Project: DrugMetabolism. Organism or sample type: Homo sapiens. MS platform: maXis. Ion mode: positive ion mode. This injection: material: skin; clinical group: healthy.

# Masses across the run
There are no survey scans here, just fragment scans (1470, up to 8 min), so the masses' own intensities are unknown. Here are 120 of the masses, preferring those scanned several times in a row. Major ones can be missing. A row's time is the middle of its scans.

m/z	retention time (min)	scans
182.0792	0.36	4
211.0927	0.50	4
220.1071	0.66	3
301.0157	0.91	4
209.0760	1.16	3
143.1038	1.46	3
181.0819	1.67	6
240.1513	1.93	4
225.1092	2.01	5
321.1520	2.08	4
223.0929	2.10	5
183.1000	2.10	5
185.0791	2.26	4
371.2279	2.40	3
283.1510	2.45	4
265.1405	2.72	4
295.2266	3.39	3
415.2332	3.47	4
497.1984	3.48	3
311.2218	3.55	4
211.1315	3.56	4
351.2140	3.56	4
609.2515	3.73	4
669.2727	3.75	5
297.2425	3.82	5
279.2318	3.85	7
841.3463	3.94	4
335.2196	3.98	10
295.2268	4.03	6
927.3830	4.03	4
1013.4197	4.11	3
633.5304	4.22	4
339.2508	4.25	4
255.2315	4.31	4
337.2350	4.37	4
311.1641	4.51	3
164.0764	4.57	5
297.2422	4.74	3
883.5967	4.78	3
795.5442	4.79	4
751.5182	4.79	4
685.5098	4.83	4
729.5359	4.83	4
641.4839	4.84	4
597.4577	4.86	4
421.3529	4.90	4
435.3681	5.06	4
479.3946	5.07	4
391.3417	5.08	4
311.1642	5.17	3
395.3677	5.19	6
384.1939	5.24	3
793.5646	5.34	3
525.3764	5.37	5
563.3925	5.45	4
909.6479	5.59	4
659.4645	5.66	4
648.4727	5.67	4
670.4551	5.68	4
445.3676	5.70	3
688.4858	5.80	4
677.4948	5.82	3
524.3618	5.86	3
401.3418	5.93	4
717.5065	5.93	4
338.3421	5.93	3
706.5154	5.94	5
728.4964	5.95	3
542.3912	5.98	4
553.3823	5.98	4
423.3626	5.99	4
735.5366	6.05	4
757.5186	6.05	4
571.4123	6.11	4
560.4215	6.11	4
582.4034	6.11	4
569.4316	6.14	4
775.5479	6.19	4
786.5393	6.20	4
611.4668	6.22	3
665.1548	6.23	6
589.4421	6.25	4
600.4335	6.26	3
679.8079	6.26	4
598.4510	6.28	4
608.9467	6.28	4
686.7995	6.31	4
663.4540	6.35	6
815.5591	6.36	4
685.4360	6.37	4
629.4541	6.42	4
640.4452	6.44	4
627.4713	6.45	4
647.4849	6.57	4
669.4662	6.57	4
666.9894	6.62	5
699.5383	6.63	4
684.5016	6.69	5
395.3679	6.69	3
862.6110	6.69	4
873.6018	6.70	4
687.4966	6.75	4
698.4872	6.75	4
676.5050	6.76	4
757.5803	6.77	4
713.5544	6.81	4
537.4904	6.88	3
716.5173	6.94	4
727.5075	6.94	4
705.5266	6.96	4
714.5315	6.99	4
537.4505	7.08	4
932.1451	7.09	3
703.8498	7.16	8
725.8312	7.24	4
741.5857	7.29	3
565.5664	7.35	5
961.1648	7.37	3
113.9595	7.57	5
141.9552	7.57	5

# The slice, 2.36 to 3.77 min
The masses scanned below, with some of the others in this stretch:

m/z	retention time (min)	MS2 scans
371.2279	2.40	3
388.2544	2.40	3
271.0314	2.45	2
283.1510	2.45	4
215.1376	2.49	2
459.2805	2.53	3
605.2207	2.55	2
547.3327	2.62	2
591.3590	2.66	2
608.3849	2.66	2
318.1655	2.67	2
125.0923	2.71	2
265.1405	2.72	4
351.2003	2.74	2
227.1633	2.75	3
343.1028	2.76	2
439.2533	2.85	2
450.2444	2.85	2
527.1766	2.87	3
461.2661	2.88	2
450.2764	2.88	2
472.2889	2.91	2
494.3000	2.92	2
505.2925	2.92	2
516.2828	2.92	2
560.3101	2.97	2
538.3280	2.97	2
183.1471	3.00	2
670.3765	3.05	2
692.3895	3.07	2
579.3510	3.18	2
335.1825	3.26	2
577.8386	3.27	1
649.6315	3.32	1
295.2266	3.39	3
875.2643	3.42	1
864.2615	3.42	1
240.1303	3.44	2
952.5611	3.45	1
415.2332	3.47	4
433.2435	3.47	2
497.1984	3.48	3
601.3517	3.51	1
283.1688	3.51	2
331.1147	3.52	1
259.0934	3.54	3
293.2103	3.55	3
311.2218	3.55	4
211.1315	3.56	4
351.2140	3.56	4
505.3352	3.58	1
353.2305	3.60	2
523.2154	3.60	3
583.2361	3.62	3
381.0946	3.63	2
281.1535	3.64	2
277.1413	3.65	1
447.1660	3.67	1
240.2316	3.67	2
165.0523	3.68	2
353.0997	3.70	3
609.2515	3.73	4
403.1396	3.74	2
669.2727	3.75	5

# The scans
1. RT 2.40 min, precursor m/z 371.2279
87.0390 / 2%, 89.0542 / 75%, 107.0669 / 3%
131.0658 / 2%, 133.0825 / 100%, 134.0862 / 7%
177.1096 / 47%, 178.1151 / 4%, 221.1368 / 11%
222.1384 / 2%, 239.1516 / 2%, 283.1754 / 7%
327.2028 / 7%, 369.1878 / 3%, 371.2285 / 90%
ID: Fragment formulas: 327.2028 C14H31O8+, 283.1754 C12H27O7+, 221.1368 C10H21O5+, 177.1096 C8H17O4+. Composition C16H35O9+; not identified further. Some main peaks are unassigned, so the spectrum may be mixed.

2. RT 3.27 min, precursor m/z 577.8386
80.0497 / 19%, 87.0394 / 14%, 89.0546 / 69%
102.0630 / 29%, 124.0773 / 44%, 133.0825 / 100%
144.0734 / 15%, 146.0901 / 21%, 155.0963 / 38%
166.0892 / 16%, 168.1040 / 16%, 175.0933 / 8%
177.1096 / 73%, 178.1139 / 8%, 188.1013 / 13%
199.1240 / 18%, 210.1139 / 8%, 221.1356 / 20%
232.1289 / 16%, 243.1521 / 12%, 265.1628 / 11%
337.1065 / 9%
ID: By mass alone: 146.0901 C5H12N3O2+, 80.0497 C5H6N+.

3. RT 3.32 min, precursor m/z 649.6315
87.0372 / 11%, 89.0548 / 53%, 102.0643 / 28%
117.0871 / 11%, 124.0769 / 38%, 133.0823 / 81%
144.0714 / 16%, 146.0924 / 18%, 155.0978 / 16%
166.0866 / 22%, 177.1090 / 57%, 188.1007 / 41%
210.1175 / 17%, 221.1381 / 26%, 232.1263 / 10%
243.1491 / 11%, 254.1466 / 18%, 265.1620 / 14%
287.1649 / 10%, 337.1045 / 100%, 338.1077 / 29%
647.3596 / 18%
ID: By mass alone: 124.0769 C7H10NO+, 102.0643 C3H8N3O+.

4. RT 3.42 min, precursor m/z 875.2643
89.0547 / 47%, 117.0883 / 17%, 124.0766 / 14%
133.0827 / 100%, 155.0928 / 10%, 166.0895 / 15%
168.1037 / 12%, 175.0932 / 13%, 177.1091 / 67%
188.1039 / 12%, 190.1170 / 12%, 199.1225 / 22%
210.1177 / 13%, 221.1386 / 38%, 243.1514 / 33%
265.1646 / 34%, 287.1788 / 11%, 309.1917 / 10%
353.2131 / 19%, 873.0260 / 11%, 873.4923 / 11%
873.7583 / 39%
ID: By mass alone: 124.0766 C7H10NO+.

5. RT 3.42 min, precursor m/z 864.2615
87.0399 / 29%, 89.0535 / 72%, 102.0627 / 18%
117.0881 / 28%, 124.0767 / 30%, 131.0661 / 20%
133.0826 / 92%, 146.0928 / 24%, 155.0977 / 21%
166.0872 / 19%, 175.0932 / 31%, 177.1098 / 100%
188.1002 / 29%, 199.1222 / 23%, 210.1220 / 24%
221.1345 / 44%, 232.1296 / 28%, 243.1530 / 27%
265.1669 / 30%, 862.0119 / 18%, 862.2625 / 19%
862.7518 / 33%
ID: By mass alone: 124.0767 C7H10NO+.

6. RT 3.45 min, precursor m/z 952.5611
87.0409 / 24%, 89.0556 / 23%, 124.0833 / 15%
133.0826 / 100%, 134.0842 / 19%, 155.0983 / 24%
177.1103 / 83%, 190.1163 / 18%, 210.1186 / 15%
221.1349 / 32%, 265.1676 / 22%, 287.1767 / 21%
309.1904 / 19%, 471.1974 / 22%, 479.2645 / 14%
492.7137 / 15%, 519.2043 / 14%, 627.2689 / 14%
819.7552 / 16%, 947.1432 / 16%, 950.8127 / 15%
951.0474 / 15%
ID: Tentative composition C52H83KNO12+. This ion alone may not settle the call.

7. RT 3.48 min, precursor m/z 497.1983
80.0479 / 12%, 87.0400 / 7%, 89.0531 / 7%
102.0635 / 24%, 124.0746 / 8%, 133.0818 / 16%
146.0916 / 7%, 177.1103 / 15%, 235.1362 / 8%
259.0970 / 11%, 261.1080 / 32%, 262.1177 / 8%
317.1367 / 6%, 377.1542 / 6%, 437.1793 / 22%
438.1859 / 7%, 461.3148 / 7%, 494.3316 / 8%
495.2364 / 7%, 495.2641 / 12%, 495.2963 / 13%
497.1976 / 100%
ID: Precursor loses C2H4O2 to 437.1793, C6H12O6 to 317.1367. Tentative composition C22H34NaO11+. A better scan would help confirm this.

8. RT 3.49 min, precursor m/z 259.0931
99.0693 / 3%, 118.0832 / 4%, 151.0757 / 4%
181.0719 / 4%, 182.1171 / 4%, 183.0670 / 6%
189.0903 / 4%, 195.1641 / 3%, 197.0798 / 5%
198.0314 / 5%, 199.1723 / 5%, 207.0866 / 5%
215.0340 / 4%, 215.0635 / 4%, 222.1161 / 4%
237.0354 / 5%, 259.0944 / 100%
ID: Tentative composition C13H16NaO4+. A better scan would help confirm this.

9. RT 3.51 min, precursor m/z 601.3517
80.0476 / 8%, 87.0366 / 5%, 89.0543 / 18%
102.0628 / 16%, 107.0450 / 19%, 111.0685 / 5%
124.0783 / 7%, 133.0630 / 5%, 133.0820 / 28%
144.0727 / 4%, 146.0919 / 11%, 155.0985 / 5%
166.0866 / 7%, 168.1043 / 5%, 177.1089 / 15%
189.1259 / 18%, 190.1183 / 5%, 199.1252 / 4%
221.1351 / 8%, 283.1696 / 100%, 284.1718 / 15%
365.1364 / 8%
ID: Tentative composition C38H49O6+. A better scan would help confirm this. (p = 0.78)

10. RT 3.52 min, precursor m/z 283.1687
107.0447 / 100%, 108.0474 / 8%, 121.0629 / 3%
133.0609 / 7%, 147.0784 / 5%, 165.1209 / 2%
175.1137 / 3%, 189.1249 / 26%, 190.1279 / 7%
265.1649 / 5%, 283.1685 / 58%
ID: Tentative composition C19H23O2+. A better scan would help confirm this. Some main peaks are unassigned, so the spectrum may be mixed.

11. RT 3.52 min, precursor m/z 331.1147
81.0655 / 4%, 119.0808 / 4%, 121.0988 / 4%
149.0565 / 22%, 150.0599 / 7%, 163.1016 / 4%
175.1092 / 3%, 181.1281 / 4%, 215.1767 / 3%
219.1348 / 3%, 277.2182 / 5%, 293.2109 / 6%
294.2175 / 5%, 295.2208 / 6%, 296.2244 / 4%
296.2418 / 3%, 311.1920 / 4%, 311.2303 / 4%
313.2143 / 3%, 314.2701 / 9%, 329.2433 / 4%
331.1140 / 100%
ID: Tentative composition C16H20NaO6+.

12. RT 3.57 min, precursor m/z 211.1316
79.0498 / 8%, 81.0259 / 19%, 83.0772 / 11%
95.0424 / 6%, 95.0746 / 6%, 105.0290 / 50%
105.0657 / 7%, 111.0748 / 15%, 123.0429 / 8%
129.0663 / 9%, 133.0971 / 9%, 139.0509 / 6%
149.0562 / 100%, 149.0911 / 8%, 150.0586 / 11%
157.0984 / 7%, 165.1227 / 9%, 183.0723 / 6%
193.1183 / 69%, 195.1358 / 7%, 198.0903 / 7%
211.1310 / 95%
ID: Composition C12H19O3+; not identified further. A better scan would help confirm this. Some main peaks are unassigned, so the spectrum may be mixed.

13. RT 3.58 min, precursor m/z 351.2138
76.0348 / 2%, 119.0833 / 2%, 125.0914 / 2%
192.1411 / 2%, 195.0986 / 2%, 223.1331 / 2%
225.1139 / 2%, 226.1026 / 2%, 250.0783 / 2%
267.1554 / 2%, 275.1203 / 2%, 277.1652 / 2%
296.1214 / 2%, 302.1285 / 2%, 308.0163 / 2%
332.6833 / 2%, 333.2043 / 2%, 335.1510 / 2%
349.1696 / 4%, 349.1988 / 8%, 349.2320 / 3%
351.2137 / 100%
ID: Precursor loses H2O to 333.2043. Tentative composition C20H31O5+. A better scan would help confirm this.

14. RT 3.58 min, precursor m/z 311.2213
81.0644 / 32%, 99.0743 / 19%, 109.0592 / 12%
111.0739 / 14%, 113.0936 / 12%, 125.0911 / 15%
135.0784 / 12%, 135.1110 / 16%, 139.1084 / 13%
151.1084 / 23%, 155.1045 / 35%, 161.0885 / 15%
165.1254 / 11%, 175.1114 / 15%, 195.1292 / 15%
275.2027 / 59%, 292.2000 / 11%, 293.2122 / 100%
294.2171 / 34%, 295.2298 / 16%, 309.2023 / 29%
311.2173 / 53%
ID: Fragments: 293.2122 C18H29O3+, 165.1254 C11H17O+, 155.1045 C9H15O2+, 135.0784 C9H11O+. Composition C18H31O4+; not identified further.

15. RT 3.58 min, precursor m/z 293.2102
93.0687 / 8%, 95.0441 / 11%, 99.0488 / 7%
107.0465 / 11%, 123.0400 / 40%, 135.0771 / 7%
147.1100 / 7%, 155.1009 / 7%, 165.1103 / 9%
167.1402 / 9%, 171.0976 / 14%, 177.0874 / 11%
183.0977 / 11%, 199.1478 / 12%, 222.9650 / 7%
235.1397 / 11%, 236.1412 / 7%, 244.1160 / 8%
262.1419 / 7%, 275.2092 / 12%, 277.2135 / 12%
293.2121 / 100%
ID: Tentative composition C18H29O3+. A better scan would help confirm this.

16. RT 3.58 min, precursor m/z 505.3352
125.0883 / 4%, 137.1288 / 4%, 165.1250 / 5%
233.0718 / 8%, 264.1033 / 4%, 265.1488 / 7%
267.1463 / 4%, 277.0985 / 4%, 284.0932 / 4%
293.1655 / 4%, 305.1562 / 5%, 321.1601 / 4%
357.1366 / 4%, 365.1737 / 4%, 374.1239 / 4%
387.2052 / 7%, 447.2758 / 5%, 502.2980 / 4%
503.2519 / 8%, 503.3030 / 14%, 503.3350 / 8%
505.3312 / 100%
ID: Tentative composition C24H50NaO9+. This ion alone may not settle the call.

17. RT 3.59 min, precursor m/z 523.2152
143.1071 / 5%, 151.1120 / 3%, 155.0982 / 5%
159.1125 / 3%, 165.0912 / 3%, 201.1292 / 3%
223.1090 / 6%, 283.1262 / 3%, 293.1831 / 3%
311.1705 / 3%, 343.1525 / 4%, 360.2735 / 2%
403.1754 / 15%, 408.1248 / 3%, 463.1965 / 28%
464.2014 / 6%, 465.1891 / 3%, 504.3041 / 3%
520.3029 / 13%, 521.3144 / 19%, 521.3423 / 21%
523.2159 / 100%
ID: Precursor loses C6H12O6 to 343.1525. Tentative composition C24H36NaO11+. A better scan would help confirm this.

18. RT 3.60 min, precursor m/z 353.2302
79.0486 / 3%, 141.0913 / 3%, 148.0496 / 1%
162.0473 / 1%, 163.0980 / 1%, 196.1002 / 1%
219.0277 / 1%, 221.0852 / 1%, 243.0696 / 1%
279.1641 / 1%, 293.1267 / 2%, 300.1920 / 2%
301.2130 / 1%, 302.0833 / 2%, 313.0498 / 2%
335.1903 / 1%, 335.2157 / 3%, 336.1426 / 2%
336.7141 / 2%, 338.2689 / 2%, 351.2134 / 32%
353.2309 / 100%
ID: Tentative composition C20H33O5+. This ion alone may not settle the call.

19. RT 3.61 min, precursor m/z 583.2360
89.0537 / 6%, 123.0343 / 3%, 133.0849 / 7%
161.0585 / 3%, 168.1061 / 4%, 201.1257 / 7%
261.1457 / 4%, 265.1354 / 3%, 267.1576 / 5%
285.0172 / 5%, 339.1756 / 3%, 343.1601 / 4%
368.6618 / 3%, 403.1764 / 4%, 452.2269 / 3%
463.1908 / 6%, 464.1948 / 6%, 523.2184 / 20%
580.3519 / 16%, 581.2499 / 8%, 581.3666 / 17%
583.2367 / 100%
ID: Tentative composition C26H40NaO13+. A better scan would help confirm this. (p = 0.76)

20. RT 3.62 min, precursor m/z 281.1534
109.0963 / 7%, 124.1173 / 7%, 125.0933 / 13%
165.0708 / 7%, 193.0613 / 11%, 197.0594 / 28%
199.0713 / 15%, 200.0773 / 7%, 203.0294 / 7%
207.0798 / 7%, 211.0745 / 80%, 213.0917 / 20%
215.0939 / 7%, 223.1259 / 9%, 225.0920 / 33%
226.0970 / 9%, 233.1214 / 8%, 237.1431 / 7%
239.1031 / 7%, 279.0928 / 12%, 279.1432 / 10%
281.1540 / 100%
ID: Precursor loses C4H8 to 225.0920, C5H8 to 213.0917. Fragment formulas: 225.0920 C15H13O2+, 211.0745 C14H11O2+. C19H21O2+; most likely C19H20O2 as [M+H]+. No structure assigned. (p = 0.89).
Possible structures for C19H20O2 [M+H]+ (probability): 33% 4-O-Methylhonokiol, C=CCc1ccc(O)c(-c2ccc(OC)c(CC=C)c2)c1; 8% 6-prop-2-enoxy-1,5-bis(prop-2-enyl)naphthalen-2-ol, C=CCOc1ccc2c(CC=C)c(O)ccc2c1CC=C; 7% 4-(4-methoxy-2-prop-2-enylphenyl)-2-prop-2-enylphenol, C=CCc1cc(-c2ccc(OC)cc2CC=C)ccc1O; 6% 4-(4-methoxy-3-prop-2-enylphenyl)-2-prop-2-enylphenol, C=CCc1cc(-c2ccc(OC)c(CC=C)c2)ccc1O; 4% 2-(4-methoxy-3-prop-2-enylphenyl)-6-prop-2-enylphenol, C=CCc1cc(-c2cccc(CC=C)c2O)ccc1OC; 42% something else

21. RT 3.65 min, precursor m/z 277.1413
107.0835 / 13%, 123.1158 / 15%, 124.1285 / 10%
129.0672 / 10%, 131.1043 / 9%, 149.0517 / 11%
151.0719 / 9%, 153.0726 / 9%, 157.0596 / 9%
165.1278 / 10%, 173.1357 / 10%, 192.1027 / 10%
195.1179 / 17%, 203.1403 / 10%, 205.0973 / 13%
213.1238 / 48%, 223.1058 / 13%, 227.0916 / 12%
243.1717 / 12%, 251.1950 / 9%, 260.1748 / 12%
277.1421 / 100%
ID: Precursor loses CH2O2 + H2O to 213.1238, C2H2O3 to 203.1403. Tentative composition C16H21O4+. A better scan would help confirm this.

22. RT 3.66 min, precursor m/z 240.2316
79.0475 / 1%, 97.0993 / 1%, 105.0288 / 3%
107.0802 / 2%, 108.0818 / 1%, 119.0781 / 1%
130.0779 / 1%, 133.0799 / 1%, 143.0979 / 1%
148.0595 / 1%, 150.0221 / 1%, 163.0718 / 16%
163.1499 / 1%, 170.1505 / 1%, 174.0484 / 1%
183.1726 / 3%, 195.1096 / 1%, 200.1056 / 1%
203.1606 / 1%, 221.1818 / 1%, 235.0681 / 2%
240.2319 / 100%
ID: Tentative composition C15H30NO+. Possibly formed in the source.

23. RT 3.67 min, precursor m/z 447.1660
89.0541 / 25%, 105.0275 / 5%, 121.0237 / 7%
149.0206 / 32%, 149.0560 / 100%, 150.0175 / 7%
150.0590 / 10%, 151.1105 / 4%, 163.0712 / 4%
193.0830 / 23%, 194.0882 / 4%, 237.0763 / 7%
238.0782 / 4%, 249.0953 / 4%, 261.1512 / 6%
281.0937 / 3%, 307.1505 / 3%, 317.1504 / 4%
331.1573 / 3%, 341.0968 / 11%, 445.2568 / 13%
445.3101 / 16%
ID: Tentative composition C23H27O9+. A better scan would help confirm this. Some main peaks are unassigned, so the spectrum may be mixed.

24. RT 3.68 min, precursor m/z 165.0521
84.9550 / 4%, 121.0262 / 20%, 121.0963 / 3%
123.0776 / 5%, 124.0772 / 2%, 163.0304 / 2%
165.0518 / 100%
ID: C7H10NaO3+; most likely C7H10O3 as [M+Na]+. No structure assigned. A better scan would help confirm this. (p = 0.71).
Possible structures for C7H10O3 [M+Na]+ (probability): 21% 5-Ethyl-3-hydroxy-4-methyl-2(5H)-furanone, (+)-, CCC1OC(=O)C(O)=C1C; 79% something else

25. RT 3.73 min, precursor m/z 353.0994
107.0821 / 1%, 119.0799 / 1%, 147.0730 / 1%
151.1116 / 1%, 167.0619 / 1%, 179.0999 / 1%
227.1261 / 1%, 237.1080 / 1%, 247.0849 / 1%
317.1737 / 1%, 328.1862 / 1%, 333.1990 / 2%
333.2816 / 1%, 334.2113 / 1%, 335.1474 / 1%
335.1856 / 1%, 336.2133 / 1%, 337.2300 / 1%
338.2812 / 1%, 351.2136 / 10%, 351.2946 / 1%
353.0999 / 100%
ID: Composition C18H18NaO6+; not identified further. This ion alone may not settle the call.

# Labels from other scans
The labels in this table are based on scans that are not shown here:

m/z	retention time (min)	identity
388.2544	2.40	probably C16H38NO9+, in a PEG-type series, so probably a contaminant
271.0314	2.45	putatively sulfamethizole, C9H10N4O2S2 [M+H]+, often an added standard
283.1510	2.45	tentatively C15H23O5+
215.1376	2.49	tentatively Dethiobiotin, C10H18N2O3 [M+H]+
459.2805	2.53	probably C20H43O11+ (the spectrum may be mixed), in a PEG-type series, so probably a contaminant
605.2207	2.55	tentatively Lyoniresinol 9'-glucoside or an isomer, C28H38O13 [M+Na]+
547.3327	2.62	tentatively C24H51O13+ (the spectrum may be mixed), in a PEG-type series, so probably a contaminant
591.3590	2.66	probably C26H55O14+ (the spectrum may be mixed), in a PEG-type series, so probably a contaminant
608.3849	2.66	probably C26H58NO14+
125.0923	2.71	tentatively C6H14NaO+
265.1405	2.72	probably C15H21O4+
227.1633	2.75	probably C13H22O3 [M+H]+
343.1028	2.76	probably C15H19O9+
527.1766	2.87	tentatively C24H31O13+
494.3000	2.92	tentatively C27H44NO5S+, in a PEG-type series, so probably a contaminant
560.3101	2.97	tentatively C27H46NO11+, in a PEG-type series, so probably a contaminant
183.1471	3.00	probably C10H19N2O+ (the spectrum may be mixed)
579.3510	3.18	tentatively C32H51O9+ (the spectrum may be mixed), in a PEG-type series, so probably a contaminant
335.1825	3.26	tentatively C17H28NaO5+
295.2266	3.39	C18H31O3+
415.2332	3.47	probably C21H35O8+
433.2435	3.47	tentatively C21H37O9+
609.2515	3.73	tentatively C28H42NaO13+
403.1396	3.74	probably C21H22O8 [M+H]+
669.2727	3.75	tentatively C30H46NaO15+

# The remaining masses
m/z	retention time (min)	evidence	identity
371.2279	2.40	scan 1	probably C16H35O9+ (the spectrum may be mixed), in a PEG-type series, so probably a contaminant
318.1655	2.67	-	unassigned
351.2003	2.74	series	probably a PEG-type polymer or detergent, in a series with steps of C2H4O
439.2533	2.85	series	probably a PEG-type polymer or detergent, in a series with steps of C2H4O
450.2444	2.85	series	probably a PEG-type polymer or detergent, in a series with steps of C2H4O
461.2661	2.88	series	probably a PEG-type polymer or detergent, in a series with steps of C2H4O
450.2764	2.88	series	probably a PEG-type polymer or detergent, in a series with steps of C2H4O
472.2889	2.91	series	probably a PEG-type polymer or detergent, in a series with steps of C2H4O
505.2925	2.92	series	probably a PEG-type polymer or detergent, in a series with steps of C2H4O
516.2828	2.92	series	probably a PEG-type polymer or detergent, in a series with steps of C2H4O
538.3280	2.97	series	probably a PEG-type polymer or detergent, in a series with steps of C2H4O
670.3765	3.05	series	probably a PEG-type polymer or detergent, in a series with steps of C2H4O
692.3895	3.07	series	probably a PEG-type polymer or detergent, in a series with steps of C2H4O
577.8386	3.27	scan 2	unassigned
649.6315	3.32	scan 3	unassigned
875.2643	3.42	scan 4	unassigned
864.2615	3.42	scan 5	unassigned
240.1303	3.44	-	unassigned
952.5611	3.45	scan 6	tentatively C52H83KNO12+
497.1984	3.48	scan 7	tentatively C22H34NaO11+
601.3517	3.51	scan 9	tentatively C38H49O6+
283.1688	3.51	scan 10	tentatively C19H23O2+ (the spectrum may be mixed)
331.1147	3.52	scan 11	tentatively C16H20NaO6+
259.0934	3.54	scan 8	tentatively C13H16NaO4+
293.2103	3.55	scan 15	tentatively C18H29O3+
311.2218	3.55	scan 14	probably C18H31O4+
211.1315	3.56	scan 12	probably C12H19O3+ (the spectrum may be mixed)
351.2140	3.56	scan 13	tentatively C20H31O5+
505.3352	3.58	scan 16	tentatively C24H50NaO9+
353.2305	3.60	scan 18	tentatively C20H33O5+
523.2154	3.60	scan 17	tentatively C24H36NaO11+
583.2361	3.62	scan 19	tentatively C26H40NaO13+
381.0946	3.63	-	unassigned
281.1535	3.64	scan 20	probably C19H20O2 [M+H]+
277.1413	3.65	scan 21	tentatively C16H21O4+
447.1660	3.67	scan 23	tentatively C23H27O9+ (the spectrum may be mixed)
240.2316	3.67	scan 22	tentatively C15H30NO+
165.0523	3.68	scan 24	probably C7H10O3 [M+Na]+
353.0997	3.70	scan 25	probably C18H18NaO6+